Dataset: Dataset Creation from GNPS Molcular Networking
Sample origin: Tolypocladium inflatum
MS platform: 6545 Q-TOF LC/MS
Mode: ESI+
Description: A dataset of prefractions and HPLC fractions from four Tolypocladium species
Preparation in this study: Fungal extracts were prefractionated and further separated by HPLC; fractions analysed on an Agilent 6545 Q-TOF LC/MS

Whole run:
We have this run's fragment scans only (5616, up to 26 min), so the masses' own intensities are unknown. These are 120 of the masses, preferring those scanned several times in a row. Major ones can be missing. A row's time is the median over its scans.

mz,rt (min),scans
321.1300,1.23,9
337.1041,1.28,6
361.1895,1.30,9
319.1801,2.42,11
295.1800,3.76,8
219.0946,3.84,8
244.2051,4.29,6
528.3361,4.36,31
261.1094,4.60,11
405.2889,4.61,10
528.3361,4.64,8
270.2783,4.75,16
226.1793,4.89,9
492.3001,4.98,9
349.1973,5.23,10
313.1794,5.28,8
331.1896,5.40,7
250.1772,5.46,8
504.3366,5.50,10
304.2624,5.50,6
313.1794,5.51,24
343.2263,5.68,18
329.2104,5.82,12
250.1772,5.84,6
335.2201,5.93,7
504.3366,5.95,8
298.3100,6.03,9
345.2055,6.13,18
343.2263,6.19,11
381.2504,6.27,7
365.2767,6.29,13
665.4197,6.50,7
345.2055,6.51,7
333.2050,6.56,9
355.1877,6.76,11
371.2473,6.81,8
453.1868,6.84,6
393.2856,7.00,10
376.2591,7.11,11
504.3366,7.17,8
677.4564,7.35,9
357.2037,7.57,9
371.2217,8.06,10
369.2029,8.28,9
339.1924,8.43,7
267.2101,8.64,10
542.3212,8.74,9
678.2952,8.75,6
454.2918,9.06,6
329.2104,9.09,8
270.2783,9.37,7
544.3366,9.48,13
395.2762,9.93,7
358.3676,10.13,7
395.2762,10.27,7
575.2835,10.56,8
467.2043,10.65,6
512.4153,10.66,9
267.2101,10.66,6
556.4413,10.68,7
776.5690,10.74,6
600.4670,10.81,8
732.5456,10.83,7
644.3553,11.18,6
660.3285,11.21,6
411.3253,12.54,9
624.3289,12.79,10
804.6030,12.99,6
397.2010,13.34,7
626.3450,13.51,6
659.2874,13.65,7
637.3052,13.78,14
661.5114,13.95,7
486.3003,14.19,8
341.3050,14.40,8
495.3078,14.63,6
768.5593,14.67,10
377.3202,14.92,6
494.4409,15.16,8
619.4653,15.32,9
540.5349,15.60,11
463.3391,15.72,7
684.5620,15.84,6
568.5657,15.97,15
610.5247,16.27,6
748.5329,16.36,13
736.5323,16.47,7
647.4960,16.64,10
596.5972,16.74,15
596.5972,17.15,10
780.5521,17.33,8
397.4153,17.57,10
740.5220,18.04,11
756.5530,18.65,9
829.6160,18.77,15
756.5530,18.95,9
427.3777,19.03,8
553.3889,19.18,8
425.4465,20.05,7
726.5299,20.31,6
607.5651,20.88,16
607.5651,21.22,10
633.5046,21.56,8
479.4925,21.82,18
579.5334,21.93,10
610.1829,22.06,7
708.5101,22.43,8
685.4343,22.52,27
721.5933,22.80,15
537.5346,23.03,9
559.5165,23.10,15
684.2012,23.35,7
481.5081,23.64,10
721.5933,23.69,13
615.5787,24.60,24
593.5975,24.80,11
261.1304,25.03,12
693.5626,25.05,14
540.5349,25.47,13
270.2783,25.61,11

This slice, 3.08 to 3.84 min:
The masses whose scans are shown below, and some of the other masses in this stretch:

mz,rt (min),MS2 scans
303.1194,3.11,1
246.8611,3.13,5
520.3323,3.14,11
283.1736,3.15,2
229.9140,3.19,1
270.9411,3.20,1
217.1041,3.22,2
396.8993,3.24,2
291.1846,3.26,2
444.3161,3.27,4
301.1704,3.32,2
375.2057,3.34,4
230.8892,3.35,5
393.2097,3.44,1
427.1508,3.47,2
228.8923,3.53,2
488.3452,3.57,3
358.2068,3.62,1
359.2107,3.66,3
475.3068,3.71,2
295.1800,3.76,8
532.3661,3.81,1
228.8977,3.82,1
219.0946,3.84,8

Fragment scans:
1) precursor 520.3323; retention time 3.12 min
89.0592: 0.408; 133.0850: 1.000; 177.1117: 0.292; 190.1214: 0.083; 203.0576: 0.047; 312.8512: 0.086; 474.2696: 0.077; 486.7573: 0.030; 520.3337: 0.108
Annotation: [M+NH4]+ of C22H46O12: undecaethylene glycol, OCCOCCOCCOCCOCCOCCOCCOCCOCCOCCOCCO. (p = 0.92). Class: Organooxygen compounds.
Ranked candidates for C22H46O12 [M+NH4]+:
- undecaethylene glycol, OCCOCCOCCOCCOCCOCCOCCOCCOCCOCCOCCO: 92%
- other: 8%
Peak formulas, by exact mass:
- 520.3337 C22H50NO12+ (precursor)
- 177.1117 C8H17O4+ from *CCOCCOCCOCCO
- 133.0850 C6H13O3+ from *CCOCCOCCO
- 89.0592 C4H9O2+ from *CCOCCO

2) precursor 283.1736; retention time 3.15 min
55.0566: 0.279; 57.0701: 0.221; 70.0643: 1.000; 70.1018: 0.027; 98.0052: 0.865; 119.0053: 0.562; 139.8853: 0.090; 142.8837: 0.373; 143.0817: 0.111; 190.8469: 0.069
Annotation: Fragments with one fitting formula: 143.0817 C6H11N2O2+, 57.0701 C4H9+. No confident formula. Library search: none.

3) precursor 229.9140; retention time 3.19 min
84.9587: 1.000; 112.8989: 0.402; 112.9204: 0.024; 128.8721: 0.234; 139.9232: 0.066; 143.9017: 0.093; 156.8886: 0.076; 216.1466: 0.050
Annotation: Likely inorganic or metal-containing ion. (p = 0.80)

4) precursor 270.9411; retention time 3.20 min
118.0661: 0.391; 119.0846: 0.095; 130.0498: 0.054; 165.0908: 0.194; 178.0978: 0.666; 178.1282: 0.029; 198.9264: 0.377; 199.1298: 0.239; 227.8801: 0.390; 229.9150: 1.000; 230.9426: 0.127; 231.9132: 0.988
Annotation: No confident formula. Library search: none.

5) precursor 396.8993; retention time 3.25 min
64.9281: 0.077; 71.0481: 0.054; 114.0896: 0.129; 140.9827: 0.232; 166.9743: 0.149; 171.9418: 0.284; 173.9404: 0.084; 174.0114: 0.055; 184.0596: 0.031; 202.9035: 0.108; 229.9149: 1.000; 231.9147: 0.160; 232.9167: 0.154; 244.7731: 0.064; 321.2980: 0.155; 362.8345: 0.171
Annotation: Likely inorganic or metal-containing ion. (p = 0.65)

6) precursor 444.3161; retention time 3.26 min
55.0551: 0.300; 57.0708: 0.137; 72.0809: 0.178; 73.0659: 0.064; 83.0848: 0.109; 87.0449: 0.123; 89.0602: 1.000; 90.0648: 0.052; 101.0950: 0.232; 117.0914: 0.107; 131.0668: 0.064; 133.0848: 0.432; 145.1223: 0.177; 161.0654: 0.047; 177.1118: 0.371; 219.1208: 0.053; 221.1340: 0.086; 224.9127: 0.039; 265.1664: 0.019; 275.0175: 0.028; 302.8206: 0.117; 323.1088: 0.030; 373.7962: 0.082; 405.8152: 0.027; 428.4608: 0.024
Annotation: Best ion formula, uncertain: C20H46NO9+. This scan alone may not settle the call. (p = 0.72).
Peak formulas, by exact mass:
- 177.1118 C8H17O4+
- 145.1223 C8H17O2+
- 133.0848 C6H13O3+
- 117.0914 C6H13O2+
- 101.0950 C6H13O+
- 89.0602 C4H9O2+
- 87.0449 C4H7O2+
- 83.0848 C6H11+
- 57.0708 C4H9+
- 55.0551 C4H7+

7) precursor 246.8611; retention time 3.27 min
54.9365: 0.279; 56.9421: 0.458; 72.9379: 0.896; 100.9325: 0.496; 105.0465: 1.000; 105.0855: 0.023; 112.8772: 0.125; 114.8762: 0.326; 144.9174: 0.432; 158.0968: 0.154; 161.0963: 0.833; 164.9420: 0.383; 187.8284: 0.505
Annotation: Likely inorganic or metal-containing ion. (p = 0.65)

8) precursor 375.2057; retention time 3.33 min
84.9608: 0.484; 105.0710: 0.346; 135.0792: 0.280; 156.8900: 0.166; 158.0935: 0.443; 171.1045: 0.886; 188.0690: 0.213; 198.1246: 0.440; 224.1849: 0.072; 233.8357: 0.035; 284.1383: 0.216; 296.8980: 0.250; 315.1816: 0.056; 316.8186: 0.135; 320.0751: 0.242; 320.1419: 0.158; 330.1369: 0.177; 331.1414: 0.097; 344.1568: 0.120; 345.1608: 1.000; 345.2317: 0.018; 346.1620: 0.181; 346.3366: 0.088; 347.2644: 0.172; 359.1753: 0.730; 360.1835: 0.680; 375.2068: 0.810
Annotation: Best ion formula, uncertain: C24H27N2O2+.

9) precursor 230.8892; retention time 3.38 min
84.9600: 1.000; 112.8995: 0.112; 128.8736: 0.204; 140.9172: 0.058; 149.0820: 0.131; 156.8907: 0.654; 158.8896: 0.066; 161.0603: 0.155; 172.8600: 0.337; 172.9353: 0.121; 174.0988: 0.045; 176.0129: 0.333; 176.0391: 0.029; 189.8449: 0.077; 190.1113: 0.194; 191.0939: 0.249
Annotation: Likely inorganic or metal-containing ion. (p = 0.80)

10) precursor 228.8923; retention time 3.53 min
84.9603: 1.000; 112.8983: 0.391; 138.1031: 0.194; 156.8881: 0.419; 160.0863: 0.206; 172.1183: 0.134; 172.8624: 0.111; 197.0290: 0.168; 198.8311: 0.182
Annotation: Likely inorganic or metal-containing ion. (p = 0.65)

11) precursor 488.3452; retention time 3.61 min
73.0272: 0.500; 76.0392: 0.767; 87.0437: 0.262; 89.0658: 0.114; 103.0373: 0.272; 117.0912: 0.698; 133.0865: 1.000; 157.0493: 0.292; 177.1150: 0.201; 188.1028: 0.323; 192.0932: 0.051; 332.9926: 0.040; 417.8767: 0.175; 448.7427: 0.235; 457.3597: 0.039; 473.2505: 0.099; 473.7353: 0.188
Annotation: Fragments with one fitting formula: 157.0493 C7H9O4+, 117.0912 C6H13O2+, 87.0437 C4H7O2+, 76.0392 C2H6NO2+. No confident formula. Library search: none.

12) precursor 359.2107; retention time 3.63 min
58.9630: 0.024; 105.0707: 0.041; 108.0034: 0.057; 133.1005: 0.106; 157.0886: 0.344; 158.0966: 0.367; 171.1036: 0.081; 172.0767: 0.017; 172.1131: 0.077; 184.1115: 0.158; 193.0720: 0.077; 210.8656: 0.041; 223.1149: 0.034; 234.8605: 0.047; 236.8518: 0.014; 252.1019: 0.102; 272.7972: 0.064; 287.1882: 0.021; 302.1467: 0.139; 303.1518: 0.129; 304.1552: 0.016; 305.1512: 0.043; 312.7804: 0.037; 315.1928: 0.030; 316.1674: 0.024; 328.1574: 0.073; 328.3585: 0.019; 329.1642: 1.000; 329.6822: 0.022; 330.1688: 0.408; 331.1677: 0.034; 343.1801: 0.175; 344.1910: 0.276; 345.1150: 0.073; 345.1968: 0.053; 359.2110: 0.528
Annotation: C24H27N2O+; most likely C24H26N2O as [M+H]+. No structure assigned. This scan alone may not settle the call. (p = 0.76).
Peak formulas, by exact mass:
- 359.2110 C24H27N2O+ (precursor)
- 343.1801 C23H23N2O+ loss of CH4
- 329.1642 C22H21N2O+ loss of C2H6
- 184.1115 C13H14N+
- 158.0966 C11H12N+
- 157.0886 C11H11N+•
- 133.1005 C10H13+
- 105.0707 C8H9+

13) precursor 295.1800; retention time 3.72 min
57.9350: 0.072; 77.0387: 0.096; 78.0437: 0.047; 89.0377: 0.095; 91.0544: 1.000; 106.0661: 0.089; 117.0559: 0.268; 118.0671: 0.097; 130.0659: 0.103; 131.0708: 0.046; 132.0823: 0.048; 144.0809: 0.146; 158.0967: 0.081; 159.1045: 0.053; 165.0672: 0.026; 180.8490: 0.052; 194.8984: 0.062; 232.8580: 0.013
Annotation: Composition C19H23N2O+; not identified further. (p = 0.99).
Peak formulas, by exact mass:
- 158.0967 C11H12N+
- 144.0809 C10H10N+
- 130.0659 C9H8N+
- 91.0544 C7H7+
- 89.0377 C7H5+
- 77.0387 C6H5+

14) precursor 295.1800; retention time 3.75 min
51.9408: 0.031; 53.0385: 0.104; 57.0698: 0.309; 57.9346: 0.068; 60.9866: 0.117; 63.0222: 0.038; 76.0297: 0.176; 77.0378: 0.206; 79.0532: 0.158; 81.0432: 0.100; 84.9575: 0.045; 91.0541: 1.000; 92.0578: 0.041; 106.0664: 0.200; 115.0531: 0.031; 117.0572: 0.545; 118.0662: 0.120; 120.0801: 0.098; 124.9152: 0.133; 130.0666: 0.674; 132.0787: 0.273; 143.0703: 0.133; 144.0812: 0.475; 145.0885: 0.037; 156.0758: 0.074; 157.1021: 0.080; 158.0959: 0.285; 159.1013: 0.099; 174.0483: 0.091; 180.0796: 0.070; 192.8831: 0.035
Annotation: C19H23N2O+; most likely C19H22N2O as [M+H]+. No structure assigned. (p = 0.82).
Peak formulas, by exact mass:
- 180.0796 C13H10N+
- 158.0959 C11H12N+
- 144.0812 C10H10N+
- 120.0801 C8H10N+
- 117.0572 C8H7N+•
- 91.0541 C7H7+
- 79.0532 C6H7+
- 77.0378 C6H5+
- 76.0297 C6H4+•
- 57.0698 C4H9+
- 53.0385 C4H5+

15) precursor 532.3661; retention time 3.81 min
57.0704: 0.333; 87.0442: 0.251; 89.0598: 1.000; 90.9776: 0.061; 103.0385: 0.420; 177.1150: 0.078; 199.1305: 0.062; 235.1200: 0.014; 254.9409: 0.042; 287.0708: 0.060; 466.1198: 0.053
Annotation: Fragments with one fitting formula: 103.0385 C4H7O3+, 89.0598 C4H9O2+, 87.0442 C4H7O2+. No confident formula. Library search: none.

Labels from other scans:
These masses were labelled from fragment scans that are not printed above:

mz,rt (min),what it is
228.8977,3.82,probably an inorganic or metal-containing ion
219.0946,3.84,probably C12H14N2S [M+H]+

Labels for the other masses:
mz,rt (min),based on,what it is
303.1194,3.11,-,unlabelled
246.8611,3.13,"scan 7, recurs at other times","probably an inorganic or metal-containing ion (perhaps background, or a peak's tail)"
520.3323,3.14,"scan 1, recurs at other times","undecaethylene glycol, C22H46O12 [M+NH4]+, usually a lab contaminant (perhaps background, or a peak's tail)"
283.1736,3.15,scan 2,unlabelled
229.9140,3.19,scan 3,probably an inorganic or metal-containing ion
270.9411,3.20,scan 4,unlabelled
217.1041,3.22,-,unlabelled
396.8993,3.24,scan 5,probably an inorganic or metal-containing ion
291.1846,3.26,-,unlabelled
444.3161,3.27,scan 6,tentatively C20H46NO9+
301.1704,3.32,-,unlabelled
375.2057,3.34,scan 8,tentatively C24H27N2O2+
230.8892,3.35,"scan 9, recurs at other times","probably an inorganic or metal-containing ion (perhaps background, or a peak's tail)"
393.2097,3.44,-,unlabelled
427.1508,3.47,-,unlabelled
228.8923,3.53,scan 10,probably an inorganic or metal-containing ion
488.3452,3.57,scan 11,unlabelled
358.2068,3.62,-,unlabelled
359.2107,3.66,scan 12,probably C24H26N2O [M+H]+
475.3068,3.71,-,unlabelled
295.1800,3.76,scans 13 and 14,probably C19H22N2O [M+H]+
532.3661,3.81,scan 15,unlabelled